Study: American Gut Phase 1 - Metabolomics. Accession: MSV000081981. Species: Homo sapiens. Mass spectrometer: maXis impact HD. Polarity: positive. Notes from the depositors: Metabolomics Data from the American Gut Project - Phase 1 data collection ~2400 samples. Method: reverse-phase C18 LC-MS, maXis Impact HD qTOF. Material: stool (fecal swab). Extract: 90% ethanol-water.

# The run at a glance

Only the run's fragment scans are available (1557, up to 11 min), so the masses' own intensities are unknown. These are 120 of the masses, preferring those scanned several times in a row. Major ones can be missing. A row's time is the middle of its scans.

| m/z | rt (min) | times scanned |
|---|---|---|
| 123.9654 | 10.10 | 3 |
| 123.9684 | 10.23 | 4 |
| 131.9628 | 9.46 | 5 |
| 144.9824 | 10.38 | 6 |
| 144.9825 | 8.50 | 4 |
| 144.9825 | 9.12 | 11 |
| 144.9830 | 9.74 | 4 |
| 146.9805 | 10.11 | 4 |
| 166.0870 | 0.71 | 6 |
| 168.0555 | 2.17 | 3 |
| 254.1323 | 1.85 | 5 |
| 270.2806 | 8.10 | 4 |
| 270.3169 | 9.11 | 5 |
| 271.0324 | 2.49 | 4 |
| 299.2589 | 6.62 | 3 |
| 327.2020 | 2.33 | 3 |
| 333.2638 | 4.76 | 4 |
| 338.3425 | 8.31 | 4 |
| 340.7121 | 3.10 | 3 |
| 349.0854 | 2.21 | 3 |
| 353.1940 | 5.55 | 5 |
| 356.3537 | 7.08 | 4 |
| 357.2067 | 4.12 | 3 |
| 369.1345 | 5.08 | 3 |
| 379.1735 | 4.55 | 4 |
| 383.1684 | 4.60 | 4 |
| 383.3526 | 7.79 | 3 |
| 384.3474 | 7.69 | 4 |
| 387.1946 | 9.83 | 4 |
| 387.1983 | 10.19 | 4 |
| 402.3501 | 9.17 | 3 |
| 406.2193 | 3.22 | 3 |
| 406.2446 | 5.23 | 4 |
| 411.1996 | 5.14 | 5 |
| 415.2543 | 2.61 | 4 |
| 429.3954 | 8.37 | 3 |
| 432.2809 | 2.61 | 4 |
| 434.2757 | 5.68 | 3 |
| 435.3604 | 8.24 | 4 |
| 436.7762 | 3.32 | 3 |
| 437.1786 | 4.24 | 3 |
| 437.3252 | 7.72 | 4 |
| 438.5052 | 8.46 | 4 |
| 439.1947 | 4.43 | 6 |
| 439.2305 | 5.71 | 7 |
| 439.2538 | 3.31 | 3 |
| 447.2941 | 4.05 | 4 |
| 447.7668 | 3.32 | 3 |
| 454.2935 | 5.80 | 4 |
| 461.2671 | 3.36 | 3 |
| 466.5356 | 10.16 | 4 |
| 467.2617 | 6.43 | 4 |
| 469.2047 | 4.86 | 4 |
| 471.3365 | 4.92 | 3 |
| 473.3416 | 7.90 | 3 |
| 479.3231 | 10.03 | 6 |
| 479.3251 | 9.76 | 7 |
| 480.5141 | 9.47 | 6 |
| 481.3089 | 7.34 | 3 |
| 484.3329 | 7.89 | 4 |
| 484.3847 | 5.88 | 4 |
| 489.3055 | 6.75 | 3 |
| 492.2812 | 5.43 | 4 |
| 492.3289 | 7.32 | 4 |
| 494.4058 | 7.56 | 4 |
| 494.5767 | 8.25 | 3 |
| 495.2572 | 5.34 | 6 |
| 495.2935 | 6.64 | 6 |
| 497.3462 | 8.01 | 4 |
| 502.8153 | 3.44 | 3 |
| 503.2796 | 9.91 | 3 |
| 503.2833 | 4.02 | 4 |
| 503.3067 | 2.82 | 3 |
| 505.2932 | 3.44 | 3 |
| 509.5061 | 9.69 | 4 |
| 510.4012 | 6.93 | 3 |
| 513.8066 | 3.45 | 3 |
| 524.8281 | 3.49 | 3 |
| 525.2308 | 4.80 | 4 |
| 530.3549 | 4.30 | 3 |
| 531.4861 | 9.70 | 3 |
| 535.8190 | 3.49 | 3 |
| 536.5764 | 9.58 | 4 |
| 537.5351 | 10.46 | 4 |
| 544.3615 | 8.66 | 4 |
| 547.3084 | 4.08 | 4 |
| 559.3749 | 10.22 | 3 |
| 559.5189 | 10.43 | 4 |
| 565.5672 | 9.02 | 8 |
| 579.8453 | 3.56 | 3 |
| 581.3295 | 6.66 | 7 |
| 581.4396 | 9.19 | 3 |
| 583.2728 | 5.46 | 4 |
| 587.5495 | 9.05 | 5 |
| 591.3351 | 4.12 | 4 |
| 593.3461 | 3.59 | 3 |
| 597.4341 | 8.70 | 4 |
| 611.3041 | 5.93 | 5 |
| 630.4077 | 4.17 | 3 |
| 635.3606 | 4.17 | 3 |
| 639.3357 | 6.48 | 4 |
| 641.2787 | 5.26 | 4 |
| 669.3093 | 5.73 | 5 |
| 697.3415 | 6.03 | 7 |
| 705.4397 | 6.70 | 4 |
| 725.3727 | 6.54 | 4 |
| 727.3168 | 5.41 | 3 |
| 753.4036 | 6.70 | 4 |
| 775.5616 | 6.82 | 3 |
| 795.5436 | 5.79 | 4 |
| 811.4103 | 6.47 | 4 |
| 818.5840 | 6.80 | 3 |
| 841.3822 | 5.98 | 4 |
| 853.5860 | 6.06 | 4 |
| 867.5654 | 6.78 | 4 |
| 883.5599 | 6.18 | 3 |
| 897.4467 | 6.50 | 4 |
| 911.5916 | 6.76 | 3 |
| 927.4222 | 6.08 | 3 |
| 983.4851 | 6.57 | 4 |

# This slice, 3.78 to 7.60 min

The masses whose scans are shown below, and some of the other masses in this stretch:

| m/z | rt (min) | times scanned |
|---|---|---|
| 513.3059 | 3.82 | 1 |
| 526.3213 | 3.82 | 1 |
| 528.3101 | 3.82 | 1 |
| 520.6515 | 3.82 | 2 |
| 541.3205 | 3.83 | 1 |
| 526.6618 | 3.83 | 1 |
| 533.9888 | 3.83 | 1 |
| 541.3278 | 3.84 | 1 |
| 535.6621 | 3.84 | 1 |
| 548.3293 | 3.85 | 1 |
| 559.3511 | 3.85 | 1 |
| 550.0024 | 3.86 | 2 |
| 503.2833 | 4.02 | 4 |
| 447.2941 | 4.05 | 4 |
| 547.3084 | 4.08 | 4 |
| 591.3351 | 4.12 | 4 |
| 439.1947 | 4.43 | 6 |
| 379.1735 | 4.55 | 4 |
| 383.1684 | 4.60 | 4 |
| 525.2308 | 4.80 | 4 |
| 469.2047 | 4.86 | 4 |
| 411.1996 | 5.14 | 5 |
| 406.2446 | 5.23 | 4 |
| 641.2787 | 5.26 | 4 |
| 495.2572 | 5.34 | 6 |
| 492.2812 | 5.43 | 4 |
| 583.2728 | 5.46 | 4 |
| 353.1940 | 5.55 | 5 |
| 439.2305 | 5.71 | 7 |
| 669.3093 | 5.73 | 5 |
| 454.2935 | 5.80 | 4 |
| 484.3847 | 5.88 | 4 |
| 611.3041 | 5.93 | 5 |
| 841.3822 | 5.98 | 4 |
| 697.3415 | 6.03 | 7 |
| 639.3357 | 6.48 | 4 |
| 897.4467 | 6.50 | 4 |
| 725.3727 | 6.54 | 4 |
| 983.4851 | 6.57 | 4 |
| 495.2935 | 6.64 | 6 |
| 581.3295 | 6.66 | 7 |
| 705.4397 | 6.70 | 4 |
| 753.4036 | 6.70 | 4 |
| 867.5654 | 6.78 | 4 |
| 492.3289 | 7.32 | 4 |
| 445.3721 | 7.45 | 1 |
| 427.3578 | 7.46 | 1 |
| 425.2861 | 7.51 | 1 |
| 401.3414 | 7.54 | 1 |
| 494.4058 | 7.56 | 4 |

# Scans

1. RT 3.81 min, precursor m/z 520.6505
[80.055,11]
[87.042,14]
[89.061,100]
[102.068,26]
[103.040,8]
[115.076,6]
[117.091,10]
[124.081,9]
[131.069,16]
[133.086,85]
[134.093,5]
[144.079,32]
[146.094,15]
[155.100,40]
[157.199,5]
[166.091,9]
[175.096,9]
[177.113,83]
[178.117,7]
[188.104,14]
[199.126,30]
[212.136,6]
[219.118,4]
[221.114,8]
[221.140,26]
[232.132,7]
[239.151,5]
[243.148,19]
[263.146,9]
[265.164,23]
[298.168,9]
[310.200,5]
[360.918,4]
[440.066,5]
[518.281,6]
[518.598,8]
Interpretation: Fragments with one fitting formula: 115.076 C6H11O2+.

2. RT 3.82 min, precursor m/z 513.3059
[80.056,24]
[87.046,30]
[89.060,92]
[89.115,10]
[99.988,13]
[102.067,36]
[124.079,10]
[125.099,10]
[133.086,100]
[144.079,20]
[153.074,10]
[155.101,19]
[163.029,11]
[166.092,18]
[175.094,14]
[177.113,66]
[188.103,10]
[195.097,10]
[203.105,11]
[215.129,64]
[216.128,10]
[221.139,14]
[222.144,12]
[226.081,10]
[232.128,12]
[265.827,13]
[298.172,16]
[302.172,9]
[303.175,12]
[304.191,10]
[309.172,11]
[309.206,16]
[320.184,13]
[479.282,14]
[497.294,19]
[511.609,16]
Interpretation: Fragments with one fitting formula: 89.060 C4H9O2+.

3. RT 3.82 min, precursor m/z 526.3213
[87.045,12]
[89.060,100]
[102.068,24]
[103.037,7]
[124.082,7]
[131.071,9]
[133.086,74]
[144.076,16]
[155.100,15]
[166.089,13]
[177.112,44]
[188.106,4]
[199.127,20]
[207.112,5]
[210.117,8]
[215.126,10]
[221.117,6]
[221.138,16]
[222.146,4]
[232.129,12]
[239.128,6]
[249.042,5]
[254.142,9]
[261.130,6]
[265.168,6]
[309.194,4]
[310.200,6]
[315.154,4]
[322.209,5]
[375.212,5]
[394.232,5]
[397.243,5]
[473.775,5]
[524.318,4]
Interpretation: Fragments with one fitting formula: 144.076 C5H10N3O2+, 89.060 C4H9O2+, 87.045 C4H7O2+.

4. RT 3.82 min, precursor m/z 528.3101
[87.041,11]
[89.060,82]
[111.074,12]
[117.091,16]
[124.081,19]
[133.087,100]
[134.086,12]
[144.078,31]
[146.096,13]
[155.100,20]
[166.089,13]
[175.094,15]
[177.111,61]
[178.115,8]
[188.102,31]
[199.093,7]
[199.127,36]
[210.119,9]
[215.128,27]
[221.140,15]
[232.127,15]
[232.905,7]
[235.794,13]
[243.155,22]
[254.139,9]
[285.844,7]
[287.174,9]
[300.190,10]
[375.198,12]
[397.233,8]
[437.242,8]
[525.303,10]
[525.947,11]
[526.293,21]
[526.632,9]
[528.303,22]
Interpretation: Tentative composition C22H46N3O11+. A better scan would help confirm this.

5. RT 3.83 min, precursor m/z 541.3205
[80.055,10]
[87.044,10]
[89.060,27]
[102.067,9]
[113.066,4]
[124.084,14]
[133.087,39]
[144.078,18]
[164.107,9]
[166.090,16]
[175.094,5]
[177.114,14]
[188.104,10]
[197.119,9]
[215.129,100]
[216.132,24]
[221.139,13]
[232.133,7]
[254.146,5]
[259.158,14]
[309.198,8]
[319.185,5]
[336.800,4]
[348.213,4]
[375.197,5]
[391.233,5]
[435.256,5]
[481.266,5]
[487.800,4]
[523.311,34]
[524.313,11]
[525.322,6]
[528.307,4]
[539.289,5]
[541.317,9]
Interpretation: Ion formula C25H49O12+; adduct and structure open. A better scan would help confirm this.

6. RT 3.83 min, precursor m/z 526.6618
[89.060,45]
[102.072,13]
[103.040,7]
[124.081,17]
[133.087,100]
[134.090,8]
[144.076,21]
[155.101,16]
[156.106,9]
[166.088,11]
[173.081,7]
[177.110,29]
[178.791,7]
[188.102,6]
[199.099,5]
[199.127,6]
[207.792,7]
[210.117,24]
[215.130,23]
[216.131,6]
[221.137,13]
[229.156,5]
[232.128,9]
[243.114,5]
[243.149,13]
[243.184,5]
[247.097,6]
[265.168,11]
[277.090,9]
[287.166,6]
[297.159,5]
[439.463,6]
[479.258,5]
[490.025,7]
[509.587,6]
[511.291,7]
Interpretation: Fragments with one fitting formula: 144.076 C5H10N3O2+, 103.040 C4H7O3+, 89.060 C4H9O2+.

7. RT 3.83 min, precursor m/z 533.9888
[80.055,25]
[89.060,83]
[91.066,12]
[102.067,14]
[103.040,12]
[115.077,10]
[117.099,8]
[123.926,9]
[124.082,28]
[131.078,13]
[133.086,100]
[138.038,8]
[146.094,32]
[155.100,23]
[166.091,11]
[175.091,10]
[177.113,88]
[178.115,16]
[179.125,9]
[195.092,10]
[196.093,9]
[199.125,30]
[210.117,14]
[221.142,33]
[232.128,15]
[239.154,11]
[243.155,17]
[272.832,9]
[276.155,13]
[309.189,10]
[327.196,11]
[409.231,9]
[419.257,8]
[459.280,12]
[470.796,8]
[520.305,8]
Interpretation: Fragments with one fitting formula: 89.060 C4H9O2+.

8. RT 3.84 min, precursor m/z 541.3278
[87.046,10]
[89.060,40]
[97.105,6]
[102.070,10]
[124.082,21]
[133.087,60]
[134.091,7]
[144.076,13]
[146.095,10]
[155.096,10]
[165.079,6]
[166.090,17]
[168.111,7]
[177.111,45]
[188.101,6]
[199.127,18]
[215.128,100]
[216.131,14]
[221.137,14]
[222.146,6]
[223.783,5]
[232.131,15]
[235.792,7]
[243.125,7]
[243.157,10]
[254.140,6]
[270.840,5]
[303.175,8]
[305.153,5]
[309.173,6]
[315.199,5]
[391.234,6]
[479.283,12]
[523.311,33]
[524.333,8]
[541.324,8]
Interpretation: Fragments with one fitting formula: 146.095 C10H12N+, 89.060 C4H9O2+.

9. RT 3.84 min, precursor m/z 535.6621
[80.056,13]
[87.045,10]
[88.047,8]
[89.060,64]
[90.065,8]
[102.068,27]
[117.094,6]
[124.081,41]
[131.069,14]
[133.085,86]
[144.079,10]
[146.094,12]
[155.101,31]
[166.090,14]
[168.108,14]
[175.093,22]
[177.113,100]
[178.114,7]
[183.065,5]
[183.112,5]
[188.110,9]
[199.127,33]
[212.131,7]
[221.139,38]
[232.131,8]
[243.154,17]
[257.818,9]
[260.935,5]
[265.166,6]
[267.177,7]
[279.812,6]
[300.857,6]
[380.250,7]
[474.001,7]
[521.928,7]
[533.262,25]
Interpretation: Fragments with one fitting formula: 89.060 C4H9O2+, 87.045 C4H7O2+.

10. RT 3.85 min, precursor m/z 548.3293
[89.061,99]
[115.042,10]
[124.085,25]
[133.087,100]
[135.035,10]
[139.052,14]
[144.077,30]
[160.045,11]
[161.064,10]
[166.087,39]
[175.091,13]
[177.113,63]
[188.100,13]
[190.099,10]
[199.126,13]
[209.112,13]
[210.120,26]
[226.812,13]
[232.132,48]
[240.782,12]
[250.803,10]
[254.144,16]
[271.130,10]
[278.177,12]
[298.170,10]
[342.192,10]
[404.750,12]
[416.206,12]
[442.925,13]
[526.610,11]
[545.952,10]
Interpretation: Tentative composition C23H50NO13+.

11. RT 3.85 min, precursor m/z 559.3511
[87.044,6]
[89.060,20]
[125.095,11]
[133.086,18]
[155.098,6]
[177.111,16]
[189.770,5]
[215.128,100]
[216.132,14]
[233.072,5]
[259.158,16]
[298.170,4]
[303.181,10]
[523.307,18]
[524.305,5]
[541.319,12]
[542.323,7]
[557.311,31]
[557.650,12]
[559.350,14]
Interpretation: Fragments with one fitting formula: 89.060 C4H9O2+, 87.044 C4H7O2+.

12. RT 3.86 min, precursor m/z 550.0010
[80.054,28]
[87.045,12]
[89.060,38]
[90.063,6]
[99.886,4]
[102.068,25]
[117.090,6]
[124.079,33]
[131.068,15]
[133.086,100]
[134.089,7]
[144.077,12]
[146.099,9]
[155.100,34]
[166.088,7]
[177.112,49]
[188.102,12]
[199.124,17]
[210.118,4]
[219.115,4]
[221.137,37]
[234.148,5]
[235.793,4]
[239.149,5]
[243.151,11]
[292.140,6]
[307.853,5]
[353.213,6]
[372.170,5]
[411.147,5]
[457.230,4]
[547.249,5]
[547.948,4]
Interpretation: Fragments with one fitting formula: 89.060 C4H9O2+.

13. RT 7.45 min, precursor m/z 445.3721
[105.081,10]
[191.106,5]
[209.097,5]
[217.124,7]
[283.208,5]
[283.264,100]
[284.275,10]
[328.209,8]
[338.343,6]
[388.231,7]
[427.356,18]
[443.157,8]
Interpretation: Tentative formulas, best first: C26H53O3S+ 0.11.

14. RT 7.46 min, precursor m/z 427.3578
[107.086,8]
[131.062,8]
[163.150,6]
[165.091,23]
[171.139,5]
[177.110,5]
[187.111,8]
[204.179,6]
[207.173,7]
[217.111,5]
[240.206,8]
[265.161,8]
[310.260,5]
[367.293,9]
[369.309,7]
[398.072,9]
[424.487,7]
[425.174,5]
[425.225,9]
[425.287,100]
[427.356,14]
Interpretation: Ion formula C29H47O2+; adduct and structure open. A better scan would help confirm this. Some main peaks are unassigned, so the spectrum may be mixed.

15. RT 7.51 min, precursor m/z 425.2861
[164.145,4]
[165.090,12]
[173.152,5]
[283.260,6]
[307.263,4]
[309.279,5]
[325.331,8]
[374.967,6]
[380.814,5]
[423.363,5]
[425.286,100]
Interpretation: Tentative composition C22H42NaO6+. A better scan would help confirm this.

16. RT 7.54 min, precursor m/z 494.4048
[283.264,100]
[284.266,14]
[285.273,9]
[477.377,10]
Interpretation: Ion formula C26H56NO7+; adduct and structure open. Some main peaks are unassigned, so the spectrum may be mixed.

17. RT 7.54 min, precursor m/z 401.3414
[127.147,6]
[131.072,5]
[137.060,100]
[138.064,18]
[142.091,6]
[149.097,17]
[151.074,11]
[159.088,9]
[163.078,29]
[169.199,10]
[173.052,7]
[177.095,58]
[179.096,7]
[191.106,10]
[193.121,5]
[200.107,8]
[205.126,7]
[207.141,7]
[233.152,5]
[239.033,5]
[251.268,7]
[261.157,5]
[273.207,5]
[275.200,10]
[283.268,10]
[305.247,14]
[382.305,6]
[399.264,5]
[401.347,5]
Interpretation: C27H45O2+; most likely C27H44O2 as [M+H]+. No structure assigned. A better scan would help confirm this. Estimated probability 0.78.
Peaks: 305.247 C20H33O2+ (loss of C7H12); 275.200 C18H27O2+ (loss of C9H18); 233.152 C15H21O2+ (loss of C12H24); 191.106 C12H15O2+; 149.097 C10H13O+; 137.060 C8H9O2+
Ranked candidates for C27H44O2 [M+H]+: CC(=CCCC(C)CCCC1(C)CCc2cc(O)cc(C)c2O1)CCCC(C)C: 19%; CC(=CCCC1(C)CCc2cc(O)cc(C)c2O1)CCCC(C)CCCC(C)C: 13%; CC(C)=CCCC(C)CCCC(C)CCCC1(C)CCc2cc(O)cc(C)c2O1: 9%; Cc1cc(O)cc2c1OC(C)(C=CCC(C)CCCC(C)CCCC(C)C)CC2: 6%; something else: 53%

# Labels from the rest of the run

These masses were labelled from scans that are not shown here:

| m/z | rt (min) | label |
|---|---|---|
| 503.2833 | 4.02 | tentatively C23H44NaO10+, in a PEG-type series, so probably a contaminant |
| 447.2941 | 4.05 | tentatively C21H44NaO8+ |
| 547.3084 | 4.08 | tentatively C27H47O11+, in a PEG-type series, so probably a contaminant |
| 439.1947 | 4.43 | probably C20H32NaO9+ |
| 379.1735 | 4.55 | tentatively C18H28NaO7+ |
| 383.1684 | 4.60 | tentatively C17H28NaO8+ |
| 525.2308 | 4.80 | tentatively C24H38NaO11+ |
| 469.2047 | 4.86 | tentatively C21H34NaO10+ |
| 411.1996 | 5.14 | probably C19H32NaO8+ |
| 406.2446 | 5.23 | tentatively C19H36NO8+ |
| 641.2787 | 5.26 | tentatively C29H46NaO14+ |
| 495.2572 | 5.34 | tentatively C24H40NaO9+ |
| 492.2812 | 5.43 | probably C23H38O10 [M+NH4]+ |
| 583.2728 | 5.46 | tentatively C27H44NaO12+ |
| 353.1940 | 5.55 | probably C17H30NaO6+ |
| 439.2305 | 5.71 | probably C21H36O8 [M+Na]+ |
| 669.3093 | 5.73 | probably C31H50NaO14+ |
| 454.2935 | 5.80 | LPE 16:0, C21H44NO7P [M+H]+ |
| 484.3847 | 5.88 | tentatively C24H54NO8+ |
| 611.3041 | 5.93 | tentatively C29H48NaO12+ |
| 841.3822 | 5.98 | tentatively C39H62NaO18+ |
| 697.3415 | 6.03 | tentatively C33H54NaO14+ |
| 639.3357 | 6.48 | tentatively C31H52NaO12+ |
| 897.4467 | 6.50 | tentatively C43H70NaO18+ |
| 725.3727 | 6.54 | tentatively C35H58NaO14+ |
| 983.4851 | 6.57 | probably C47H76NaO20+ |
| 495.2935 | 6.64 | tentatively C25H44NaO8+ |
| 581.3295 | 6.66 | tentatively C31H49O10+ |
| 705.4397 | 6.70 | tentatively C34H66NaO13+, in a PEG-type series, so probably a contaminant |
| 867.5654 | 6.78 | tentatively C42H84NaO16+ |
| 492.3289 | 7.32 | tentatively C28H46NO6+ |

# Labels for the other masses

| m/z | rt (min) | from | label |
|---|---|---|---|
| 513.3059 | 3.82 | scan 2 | not assigned |
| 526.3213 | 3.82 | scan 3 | not assigned |
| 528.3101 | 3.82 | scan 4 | tentatively C22H46N3O11+ |
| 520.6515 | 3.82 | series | probably an ethoxylated polymer, one of a series with steps of C2H4O |
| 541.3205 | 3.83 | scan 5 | probably C25H49O12+, in a PEG-type series, so probably a contaminant |
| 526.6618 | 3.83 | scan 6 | not assigned |
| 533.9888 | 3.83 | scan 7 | not assigned |
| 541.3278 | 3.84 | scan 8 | not assigned |
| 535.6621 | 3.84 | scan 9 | not assigned |
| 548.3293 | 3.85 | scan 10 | tentatively C23H50NO13+ |
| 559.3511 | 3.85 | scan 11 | not assigned |
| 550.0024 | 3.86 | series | probably an ethoxylated polymer, one of a series with steps of C2H4O |
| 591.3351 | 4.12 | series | probably an ethoxylated polymer, one of a series with steps of C2H4O |
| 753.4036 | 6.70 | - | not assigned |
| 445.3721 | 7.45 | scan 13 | not assigned |
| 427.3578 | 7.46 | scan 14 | probably C29H47O2+ (the spectrum may be mixed) |
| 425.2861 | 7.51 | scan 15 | tentatively C22H42NaO6+ |
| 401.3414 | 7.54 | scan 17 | probably C27H44O2 [M+H]+ |
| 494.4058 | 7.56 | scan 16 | probably C26H56NO7+ (the spectrum may be mixed) |